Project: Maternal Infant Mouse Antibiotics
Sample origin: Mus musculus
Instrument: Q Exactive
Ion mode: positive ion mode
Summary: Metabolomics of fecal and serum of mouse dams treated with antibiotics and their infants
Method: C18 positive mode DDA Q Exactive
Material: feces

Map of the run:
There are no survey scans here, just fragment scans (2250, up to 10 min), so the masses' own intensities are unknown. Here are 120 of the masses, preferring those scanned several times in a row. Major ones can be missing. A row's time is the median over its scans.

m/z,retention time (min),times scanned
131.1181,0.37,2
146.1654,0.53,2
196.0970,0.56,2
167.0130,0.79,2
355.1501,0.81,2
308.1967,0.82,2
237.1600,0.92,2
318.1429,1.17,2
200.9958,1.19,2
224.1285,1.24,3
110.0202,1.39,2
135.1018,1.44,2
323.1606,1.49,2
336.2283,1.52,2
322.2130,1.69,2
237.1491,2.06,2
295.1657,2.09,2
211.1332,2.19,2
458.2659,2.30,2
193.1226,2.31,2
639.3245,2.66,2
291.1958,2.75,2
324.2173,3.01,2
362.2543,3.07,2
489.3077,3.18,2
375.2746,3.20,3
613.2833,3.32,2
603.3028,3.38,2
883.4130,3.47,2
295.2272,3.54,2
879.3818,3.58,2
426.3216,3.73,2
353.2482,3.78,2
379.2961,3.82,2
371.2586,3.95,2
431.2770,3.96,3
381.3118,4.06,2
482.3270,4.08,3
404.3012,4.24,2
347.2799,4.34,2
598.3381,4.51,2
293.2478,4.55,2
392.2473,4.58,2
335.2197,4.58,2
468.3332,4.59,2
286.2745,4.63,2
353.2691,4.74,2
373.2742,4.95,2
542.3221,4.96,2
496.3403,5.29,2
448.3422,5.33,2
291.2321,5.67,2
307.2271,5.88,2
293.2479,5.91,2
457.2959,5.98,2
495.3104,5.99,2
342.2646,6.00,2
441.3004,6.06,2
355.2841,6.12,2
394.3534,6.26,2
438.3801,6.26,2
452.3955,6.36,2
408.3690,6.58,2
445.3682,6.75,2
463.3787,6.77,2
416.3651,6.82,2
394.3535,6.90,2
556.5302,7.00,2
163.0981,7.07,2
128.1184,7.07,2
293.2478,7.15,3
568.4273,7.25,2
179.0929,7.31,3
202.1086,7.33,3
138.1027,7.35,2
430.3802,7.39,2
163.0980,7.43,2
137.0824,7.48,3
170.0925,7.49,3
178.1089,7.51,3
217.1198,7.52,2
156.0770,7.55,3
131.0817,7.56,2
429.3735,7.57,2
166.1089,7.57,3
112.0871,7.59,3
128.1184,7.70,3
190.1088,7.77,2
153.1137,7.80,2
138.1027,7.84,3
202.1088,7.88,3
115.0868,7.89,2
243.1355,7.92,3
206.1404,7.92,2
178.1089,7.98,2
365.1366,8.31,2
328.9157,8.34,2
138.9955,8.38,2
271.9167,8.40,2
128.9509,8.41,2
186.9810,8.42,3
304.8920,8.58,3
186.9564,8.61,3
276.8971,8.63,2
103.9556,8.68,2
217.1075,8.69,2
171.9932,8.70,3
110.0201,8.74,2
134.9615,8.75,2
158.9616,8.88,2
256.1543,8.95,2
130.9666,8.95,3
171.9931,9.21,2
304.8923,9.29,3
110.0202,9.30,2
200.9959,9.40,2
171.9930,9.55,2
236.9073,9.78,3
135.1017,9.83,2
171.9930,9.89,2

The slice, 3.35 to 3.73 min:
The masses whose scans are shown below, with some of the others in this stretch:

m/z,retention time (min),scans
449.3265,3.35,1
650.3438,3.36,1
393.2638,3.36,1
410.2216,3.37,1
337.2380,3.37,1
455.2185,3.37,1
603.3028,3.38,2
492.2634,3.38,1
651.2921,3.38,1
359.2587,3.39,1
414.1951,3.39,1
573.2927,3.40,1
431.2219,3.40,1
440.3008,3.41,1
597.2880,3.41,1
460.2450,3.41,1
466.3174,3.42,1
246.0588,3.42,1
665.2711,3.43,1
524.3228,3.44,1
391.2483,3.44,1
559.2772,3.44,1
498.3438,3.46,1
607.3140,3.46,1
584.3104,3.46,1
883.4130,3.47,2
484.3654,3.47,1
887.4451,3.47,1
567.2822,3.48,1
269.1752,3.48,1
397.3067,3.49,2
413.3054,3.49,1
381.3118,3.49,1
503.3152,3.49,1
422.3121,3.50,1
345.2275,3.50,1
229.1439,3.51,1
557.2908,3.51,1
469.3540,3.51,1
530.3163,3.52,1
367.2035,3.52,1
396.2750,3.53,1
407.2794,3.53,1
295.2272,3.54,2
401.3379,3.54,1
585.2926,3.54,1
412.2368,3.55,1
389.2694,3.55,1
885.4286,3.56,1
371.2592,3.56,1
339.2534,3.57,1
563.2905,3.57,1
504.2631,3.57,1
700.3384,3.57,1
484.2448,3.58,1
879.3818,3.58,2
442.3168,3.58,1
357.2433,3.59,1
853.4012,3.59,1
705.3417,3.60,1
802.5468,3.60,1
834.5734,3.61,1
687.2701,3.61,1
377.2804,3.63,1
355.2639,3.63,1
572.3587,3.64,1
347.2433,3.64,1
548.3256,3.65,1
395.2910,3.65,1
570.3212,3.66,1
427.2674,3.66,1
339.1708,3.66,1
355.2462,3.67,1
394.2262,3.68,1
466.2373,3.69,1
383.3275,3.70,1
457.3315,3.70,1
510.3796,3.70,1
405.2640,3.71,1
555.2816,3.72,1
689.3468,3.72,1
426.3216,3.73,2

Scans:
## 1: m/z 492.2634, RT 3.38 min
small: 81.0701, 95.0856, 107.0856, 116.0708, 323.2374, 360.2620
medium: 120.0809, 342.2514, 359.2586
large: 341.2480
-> Likely formula C23H38O8S ([M+NH4]+, ion C23H42NO8S+).

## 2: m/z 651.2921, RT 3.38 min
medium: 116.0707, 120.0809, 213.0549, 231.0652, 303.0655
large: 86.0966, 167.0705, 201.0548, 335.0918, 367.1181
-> Ion formula probably C35H43N2O10+. This scan alone may not settle the call.
Peaks: 367.1181 C21H19O6+; 335.0918 C20H15O5+; 303.0655 C19H11O4+; 231.0652 C13H11O4+; 213.0549 C13H9O3+; 201.0548 C12H9O3+; 167.0705 C9H11O3+; 120.0809 C8H10N+; 116.0707 C5H10NO2+; 86.0966 C5H12N+

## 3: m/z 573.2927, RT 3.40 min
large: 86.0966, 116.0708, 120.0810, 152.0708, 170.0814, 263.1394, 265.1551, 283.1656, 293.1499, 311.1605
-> Ion formula probably C29H41N4O8+. This ion alone may not settle the call.
Peaks: 311.1605 C15H23N2O5+; 293.1499 C15H21N2O4+; 283.1656 C14H23N2O4+; 265.1551 C14H21N2O3+; 263.1394 C14H19N2O3+; 170.0814 C8H12NO3+; 152.0708 C8H10NO2+; 120.0810 C8H10N+; 116.0708 C5H10NO2+; 86.0966 C5H12N+

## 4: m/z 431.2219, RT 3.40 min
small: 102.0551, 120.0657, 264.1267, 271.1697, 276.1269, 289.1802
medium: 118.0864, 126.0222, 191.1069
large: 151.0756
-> Likely formula C20H31NO6S ([M+NH4]+, ion C20H35N2O6S+). Likely class: Benzopyrans.
Chance of each structure for C20H31NO6S [M+NH4]+: Cc1c(O)cc2c(c1C)OC(C)(CCCC(C)C(=O)NCCS(=O)(=O)O)CC2 (in silico): 0.15; something else: 0.85
Peaks: 289.1802 C18H25O3+; 276.1269 C12H22NO4S+; 271.1697 C18H23O2+; 264.1267 C11H22NO4S+; 191.1069 C12H15O2+; 151.0756 C9H11O2+; 126.0222 C2H8NO3S+; 120.0657 C4H10NO3+; 118.0864 C5H12NO2+; 102.0551 C4H8NO2+

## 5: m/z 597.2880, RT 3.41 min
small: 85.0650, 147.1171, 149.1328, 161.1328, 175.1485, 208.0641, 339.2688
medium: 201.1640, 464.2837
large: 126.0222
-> Likely Taurochenodeoxycholic acid 3-sulfate, CC(CCC(=O)NCCS(=O)(=O)O)C1CCC2C3C(O)CC4CC(OS(=O)(=O)O)CCC4(C)C3CCC12C or a close isomer (C26H45NO9S2, [M+NH4]+). Likely class: Steroids and steroid derivatives.
Chance of each structure for C26H45NO9S2 [M+NH4]+: Taurochenodeoxycholic acid 3-sulfate, CC(CCC(=O)NCCS(=O)(=O)O)C1CCC2C3C(O)CC4CC(OS(=O)(=O)O)CCC4(C)C3CCC12C: 0.38; Taurochenodeoxycholic acid 7-sulfate, CC(CCC(=O)NCCS(=O)(=O)O)C1CCC2C3C(OS(=O)(=O)O)CC4CC(O)CCC4(C)C3CCC12C: 0.12; taurodeoxycholic acid 3-sulfate, CC(CCC(=O)NCCS(=O)(=O)O)C1CCC2C3CCC4CC(OS(=O)(=O)O)CCC4(C)C3CC(O)C12C: 0.09; something else: 0.41
Peaks: 339.2688 C24H35O+; 208.0641 C7H14NO4S+; 201.1640 C15H21+; 175.1485 C13H19+; 161.1328 C12H17+; 149.1328 C11H17+; 147.1171 C11H15+; 126.0222 C2H8NO3S+; 85.0650 C5H9O+

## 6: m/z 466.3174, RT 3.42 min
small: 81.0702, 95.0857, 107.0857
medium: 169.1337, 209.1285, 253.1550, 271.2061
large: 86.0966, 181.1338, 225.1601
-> Ion formula probably C26H44NO6+. This ion alone may not settle the call. Some main peaks are unassigned, so the spectrum may be mixed.

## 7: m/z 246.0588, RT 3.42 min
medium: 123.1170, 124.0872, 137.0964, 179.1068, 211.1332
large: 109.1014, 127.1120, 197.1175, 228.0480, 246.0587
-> Neutral losses: H2O to 228.0480.

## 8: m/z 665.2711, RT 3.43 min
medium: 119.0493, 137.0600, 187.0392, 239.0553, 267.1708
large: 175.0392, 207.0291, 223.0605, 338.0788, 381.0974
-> Fragments with one fitting formula: 137.0600 C8H9O2+. Tentative formulas, best first: C35H41N2O11+ 0.23.

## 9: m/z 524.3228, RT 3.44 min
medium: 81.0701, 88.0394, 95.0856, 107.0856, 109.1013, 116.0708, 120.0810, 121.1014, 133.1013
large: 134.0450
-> Likely formula C28H45NO8 ([M+H]+, ion C28H46NO8+).
Peaks: 134.0450 C4H8NO4+; 133.1013 C10H13+; 120.0810 C8H10N+; 116.0708 C5H10NO2+; 109.1013 C8H13+; 107.0856 C8H11+; 95.0856 C7H11+; 88.0394 C3H6NO2+; 81.0701 C6H9+

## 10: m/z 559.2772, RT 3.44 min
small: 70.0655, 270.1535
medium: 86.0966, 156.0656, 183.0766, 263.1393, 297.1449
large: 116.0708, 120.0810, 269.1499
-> Fragments with one fitting formula: 156.0656 C7H10NO3+, 120.0810 C8H10N+, 116.0708 C5H10NO2+, 86.0966 C5H12N+, 70.0655 C4H8N+. Commonly read as 120.0810 (phenylalanine immonium), 86.0966 (leucine or isoleucine immonium), though other structures fit. Tentative formulas, best first: C28H39N4O8+ 0.24.

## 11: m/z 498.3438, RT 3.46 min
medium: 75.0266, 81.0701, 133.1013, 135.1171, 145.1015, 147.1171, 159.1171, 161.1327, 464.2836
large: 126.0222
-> Fragments with one fitting formula: 161.1327 C12H17+, 159.1171 C12H15+, 147.1171 C11H15+, 145.1015 C11H13+, 135.1171 C10H15+, 133.1013 C10H13+, 81.0701 C6H9+.

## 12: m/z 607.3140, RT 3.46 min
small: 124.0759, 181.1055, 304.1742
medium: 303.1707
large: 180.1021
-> Ion formula probably C33H43N4O7+. Likely class: Tetrapyrroles and derivatives.
Peaks: 303.1707 C17H23N2O3+; 180.1021 C10H14NO2+; 124.0759 C7H10NO+

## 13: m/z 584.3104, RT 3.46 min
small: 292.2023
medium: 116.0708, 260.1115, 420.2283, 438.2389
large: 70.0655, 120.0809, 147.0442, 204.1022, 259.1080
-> Fragments with one fitting formula: 120.0809 C8H10N+, 116.0708 C5H10NO2+, 70.0655 C4H8N+. Commonly read as 120.0809 (phenylalanine immonium), 70.0655 (proline immonium), though other structures fit.

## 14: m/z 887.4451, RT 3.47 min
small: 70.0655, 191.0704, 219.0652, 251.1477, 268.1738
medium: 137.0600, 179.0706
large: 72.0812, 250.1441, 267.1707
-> Fragments with one fitting formula: 137.0600 C8H9O2+, 72.0812 C4H10N+, 70.0655 C4H8N+.

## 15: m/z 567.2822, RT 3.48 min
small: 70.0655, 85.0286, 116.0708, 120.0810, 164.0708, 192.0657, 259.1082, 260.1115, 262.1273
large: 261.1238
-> Ion formula probably C30H39N4O7+.
Peaks: 261.1238 C14H17N2O3+; 259.1082 C14H15N2O3+; 192.0657 C10H10NO3+; 164.0708 C9H10NO2+; 120.0810 C8H10N+; 116.0708 C5H10NO2+; 85.0286 C4H5O2+; 70.0655 C4H8N+

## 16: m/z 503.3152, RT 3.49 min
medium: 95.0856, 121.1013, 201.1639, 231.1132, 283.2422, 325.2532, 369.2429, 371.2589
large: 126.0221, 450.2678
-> Ion formula probably C25H47N2O6S+. Likely class: Steroids and steroid derivatives.
Peaks: 450.2678 C25H40NO4S+ (loss of 2 H2O + NH3); 371.2589 C24H35O3+; 325.2532 C23H33O+; 231.1132 C13H15N2O2+; 201.1639 C15H21+; 126.0221 C2H8NO3S+; 95.0856 C7H11+

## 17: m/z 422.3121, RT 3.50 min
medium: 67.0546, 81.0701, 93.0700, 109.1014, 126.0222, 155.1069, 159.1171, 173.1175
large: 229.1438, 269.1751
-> Probably MG 18:1;O3, C21H40O7, as [M+NH4]+.
Peaks: 229.1438 C12H21O4+; 173.1175 C9H17O3+; 159.1171 C12H15+; 155.1069 C9H15O2+; 109.1014 C8H13+; 93.0700 C7H9+; 81.0701 C6H9+; 67.0546 C5H7+

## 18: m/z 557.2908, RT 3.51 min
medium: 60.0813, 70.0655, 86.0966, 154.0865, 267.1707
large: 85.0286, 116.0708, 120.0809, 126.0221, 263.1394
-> Fragments with one fitting formula: 154.0865 C8H12NO2+, 120.0809 C8H10N+, 116.0708 C5H10NO2+, 86.0966 C5H12N+, 85.0286 C4H5O2+, 70.0655 C4H8N+, 60.0813 C3H10N+. Commonly read as 120.0809 (phenylalanine immonium), 86.0966 (leucine or isoleucine immonium), 85.0286 (the acylcarnitine marker), though other structures fit. Tentative formulas, best first: C27H45N2O8S+ 0.12.

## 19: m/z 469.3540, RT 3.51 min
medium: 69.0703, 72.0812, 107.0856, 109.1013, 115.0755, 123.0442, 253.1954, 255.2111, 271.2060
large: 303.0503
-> Fragments with one fitting formula: 123.0442 C7H7O2+, 115.0755 C6H11O2+, 109.1013 C8H13+, 107.0856 C8H11+, 72.0812 C4H10N+, 69.0703 C5H9+.

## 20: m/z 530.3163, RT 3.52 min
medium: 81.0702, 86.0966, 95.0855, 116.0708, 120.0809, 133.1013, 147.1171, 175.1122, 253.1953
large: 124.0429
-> Likely formula C27H47NO7S ([M+H]+, ion C27H48NO7S+). Likely class: Steroids and steroid derivatives. This scan alone may not settle the call.
Peaks: 253.1953 C19H25+; 175.1122 C12H15O+; 147.1171 C11H15+; 133.1013 C10H13+; 124.0429 C3H10NO2S+; 120.0809 C8H10N+; 116.0708 C5H10NO2+; 95.0855 C7H11+; 86.0966 C5H12N+; 81.0702 C6H9+

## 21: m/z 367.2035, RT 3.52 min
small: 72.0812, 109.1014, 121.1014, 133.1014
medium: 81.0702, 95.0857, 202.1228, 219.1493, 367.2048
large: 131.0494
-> Fragments with one fitting formula: 133.1014 C10H13+, 109.1014 C8H13+, 95.0857 C7H11+, 81.0702 C6H9+, 72.0812 C4H10N+.

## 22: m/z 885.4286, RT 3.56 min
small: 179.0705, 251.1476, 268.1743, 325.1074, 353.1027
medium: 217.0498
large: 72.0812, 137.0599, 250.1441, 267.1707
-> Fragments with one fitting formula: 137.0599 C8H9O2+, 72.0812 C4H10N+.

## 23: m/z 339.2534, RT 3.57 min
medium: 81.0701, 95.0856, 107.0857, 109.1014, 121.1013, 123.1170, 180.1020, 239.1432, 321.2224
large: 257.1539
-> The ion is C20H35O4+.
Peaks: 123.1170 C9H15+; 109.1014 C8H13+; 107.0857 C8H11+; 95.0856 C7H11+; 81.0701 C6H9+

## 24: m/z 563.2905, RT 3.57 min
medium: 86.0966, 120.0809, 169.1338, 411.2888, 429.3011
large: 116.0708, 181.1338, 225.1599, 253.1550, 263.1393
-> Likely formula C28H42N4O6S ([M+H]+, ion C28H43N4O6S+). This scan alone may not settle the call.
Peaks: 263.1393 C14H19N2O3+; 253.1550 C13H21N2O3+; 225.1599 C12H21N2O2+; 181.1338 C10H17N2O+; 169.1338 C9H17N2O+; 120.0809 C8H10N+; 116.0708 C5H10NO2+; 86.0966 C5H12N+

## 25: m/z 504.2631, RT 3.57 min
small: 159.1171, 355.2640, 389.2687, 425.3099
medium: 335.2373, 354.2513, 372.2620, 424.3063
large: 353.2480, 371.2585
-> Likely formula C24H38O8S ([M+NH4]+, ion C24H42NO8S+).

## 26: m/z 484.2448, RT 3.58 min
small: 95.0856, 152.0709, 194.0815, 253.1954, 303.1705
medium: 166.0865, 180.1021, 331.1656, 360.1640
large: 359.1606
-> Likely formula C26H33N3O6 ([M+H]+, ion C26H34N3O6+). Likely class: Tetrapyrroles and derivatives.
Peaks: 359.1606 C19H23N2O5+; 331.1656 C18H23N2O4+; 303.1705 C17H23N2O3+; 253.1954 C19H25+; 194.0815 C10H12NO3+; 180.1021 C10H14NO2+; 166.0865 C9H12NO2+; 152.0709 C8H10NO2+; 95.0856 C7H11+

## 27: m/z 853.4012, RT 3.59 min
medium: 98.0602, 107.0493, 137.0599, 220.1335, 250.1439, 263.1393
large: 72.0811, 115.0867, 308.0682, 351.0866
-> Fragments with one fitting formula: 137.0599 C8H9O2+, 115.0867 C5H11N2O+, 107.0493 C7H7O+, 98.0602 C5H8NO+, 72.0811 C4H10N+.

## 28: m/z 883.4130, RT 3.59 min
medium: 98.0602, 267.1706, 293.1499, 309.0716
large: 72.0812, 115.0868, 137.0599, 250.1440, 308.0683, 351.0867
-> Fragments with one fitting formula: 137.0599 C8H9O2+, 115.0868 C5H11N2O+, 98.0602 C5H8NO+, 72.0812 C4H10N+.

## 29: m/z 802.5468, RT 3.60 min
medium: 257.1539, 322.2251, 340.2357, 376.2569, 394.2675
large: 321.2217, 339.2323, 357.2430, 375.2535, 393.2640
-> Likely formula C23H36O5 ([2M+NH4]+, ion C46H76NO10+). This ion alone may not settle the call.
Peaks: 393.2640 C23H37O5+; 375.2535 C23H35O4+; 357.2430 C23H33O3+; 339.2323 C23H31O2+; 321.2217 C23H29O+; 257.1539 C17H21O2+

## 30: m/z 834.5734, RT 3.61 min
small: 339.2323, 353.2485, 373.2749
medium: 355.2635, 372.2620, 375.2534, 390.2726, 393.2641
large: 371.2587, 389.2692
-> No confident match or formula.

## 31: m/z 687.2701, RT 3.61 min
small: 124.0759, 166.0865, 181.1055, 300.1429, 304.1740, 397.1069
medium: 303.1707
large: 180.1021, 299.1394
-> Fragments with one fitting formula: 166.0865 C9H12NO2+, 124.0759 C7H10NO+. Tentative formulas, best first: C33H43N4O10S+ 0.15.

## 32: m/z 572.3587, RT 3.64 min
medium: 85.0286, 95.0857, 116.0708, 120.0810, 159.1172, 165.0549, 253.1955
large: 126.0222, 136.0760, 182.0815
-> Likely Ldopa-udca, CC(CCC(=O)NC(Cc1ccc(O)c(O)c1)C(=O)O)C1CCC2C3C(O)CC4CC(O)CCC4(C)C3CCC12C or a close isomer (C33H49NO7, [M+H]+).
Peaks: 253.1955 C19H25+; 182.0815 C9H12NO3+; 165.0549 C9H9O3+; 159.1172 C12H15+; 136.0760 C8H10NO+; 120.0810 C8H10N+; 116.0708 C5H10NO2+; 95.0857 C7H11+; 85.0286 C4H5O2+

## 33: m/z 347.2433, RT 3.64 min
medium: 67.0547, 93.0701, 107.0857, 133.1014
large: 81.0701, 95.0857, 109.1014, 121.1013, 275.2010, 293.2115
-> Likely formula C18H34O6 ([M+H]+, ion C18H35O6+).
Peaks: 293.2115 C18H29O3+ (loss of 3 H2O); 275.2010 C18H27O2+; 133.1014 C10H13+; 109.1014 C8H13+; 107.0857 C8H11+; 95.0857 C7H11+; 93.0701 C7H9+; 81.0701 C6H9+; 67.0547 C5H7+

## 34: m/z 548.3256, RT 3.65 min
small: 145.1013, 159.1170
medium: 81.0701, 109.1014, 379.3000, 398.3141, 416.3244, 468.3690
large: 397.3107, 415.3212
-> Ion formula probably C27H50NO8S+.

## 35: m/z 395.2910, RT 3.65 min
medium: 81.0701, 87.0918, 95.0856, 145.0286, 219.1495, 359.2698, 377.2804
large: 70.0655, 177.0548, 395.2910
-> Ion formula probably C22H39N2O4+.
Peaks: 395.2910 C22H39N2O4+ (precursor); 377.2804 C22H37N2O3+ (loss of H2O); 359.2698 C22H35N2O2+ (loss of 2 H2O); 219.1495 C13H19N2O+; 177.0548 C10H9O3+; 145.0286 C9H5O2+; 95.0856 C7H11+; 87.0918 C4H11N2+; 81.0701 C6H9+; 70.0655 C4H8N+

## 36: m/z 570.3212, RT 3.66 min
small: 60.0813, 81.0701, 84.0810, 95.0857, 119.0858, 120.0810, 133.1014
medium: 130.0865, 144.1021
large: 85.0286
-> Tentative formulas, best first: C28H48N3O7S+ 0.63; C36H44NO5+ 0.15. If C28H48N3O7S+: assigned product ions: 144.1021 C7H14NO2+, 133.1014 C10H13+, 130.0865 C6H12NO2+, 120.0810 C8H10N+, 119.0858 C9H11+, 95.0857 C7H11+, 85.0286 C4H5O2+, 84.0810 C5H10N+, 81.0701 C6H9+, 60.0813 C3H10N+.

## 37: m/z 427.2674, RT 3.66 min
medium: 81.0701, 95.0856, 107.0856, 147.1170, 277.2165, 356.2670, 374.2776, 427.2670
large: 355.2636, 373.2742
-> The ion is C21H40NaO7+. Likely class: Fatty Acyls. This ion alone may not settle the call.
Peaks: 427.2670 C21H40NaO7+ (precursor); 277.2165 C18H29O2+; 147.1170 C11H15+; 107.0856 C8H11+; 95.0856 C7H11+; 81.0701 C6H9+

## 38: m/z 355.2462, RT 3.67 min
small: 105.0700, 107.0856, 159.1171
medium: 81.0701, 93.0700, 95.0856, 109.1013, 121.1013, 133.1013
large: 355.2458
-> Fragments with one fitting formula: 159.1171 C12H15+, 133.1013 C10H13+, 109.1013 C8H13+, 107.0856 C8H11+, 105.0700 C8H9+, 95.0856 C7H11+, 93.0700 C7H9+, 81.0701 C6H9+. Tentative formulas, best first: C18H36NaO5+ 0.11.

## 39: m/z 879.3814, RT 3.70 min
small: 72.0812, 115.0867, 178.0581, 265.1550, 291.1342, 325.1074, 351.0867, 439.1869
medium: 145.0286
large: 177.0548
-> Ion formula probably C48H55N4O12+.
Peaks: 439.1869 C24H27N2O6+; 351.0867 C20H15O6+; 325.1074 C19H17O5+; 291.1342 C15H19N2O4+; 265.1550 C14H21N2O3+; 177.0548 C10H9O3+; 145.0286 C9H5O2+; 115.0867 C5H11N2O+; 72.0812 C4H10N+

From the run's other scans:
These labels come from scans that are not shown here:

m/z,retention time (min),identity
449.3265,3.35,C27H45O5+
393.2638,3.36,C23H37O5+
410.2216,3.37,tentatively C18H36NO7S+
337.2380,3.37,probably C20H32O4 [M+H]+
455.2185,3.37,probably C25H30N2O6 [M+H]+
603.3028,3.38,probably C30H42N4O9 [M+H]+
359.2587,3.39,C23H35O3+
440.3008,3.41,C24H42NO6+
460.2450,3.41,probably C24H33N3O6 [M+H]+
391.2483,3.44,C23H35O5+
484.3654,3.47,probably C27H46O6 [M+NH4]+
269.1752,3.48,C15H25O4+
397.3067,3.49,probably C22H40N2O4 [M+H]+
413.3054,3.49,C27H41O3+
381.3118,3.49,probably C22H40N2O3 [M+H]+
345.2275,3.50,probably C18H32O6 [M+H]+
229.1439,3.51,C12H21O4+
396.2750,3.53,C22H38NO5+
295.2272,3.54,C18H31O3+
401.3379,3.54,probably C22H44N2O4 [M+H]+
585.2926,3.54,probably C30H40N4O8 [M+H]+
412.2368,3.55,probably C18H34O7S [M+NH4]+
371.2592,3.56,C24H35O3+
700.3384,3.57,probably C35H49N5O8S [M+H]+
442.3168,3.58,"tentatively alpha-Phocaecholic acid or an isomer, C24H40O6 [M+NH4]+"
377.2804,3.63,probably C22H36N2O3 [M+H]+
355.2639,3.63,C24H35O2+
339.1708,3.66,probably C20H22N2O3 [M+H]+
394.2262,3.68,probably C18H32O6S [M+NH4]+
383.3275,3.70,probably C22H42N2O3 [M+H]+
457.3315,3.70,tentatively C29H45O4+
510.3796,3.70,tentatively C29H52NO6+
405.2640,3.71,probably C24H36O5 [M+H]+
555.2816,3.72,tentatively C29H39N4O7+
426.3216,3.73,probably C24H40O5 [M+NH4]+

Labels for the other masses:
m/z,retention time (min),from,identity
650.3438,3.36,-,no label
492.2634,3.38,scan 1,probably C23H38O8S [M+NH4]+
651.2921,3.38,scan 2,tentatively C35H43N2O10+
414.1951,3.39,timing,probably [M+H]+ of the molecule that gives 431.2219 (C20H31NO6S)
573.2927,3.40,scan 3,tentatively C29H41N4O8+
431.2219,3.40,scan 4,probably C20H31NO6S [M+NH4]+
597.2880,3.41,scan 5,"likely Taurochenodeoxycholic acid 3-sulfate or an isomer, C26H45NO9S2 [M+NH4]+"
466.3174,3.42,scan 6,tentatively C26H44NO6+ (the spectrum may be mixed)
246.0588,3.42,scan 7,no label
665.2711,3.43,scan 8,no label
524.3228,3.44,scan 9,probably C28H45NO8 [M+H]+
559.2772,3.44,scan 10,no label
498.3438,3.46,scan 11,no label
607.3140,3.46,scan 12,tentatively C33H43N4O7+
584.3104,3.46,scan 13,no label
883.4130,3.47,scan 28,no label
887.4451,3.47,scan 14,no label
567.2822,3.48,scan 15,tentatively C30H39N4O7+
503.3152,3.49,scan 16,tentatively C25H47N2O6S+
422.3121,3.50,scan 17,"likely MG 18:1;O3, C21H40O7 [M+NH4]+"
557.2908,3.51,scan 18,no label
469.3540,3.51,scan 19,no label
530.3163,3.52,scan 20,probably C27H47NO7S [M+H]+
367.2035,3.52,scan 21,no label
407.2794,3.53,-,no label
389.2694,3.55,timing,probably [M+H-2H2O]+ of the molecule that gives 442.3168 (tentatively alpha-Phocaecholic acid or an isomer)
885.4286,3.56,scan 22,no label
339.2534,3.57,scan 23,C20H35O4+
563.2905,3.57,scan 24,probably C28H42N4O6S [M+H]+
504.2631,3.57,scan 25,probably C24H38O8S [M+NH4]+
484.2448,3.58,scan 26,probably C26H33N3O6 [M+H]+
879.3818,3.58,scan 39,tentatively C48H55N4O12+
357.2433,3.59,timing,probably [M+H-2H2O]+ of the molecule that gives 802.5468 (C23H36O5)
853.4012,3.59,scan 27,no label
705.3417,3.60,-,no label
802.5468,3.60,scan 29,probably C23H36O5 [2M+NH4]+
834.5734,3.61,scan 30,no label
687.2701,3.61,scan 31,no label
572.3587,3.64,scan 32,"likely Ldopa-udca or an isomer, C33H49NO7 [M+H]+"
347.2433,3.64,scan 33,probably C18H34O6 [M+H]+
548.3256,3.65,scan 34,tentatively C27H50NO8S+
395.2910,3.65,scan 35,tentatively C22H39N2O4+
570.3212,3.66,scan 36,no label
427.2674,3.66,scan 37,probably C21H40NaO7+
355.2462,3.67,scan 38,no label
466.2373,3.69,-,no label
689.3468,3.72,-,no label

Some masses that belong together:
- At 3.40 min, 2 masses probably come from one molecule, C20H31NO6S: 431.2219 [M+NH4]+ and 414.1951 [M+H]+.
- At 3.58 min, 2 masses probably come from one molecule, tentatively alpha-Phocaecholic acid or an isomer (C24H40O6): 442.3168 [M+NH4]+ and 389.2694 [M+H-2H2O]+.
- At 3.60 min, 2 masses probably come from one molecule, C23H36O5: 802.5468 [2M+NH4]+ and 357.2433 [M+H-2H2O]+.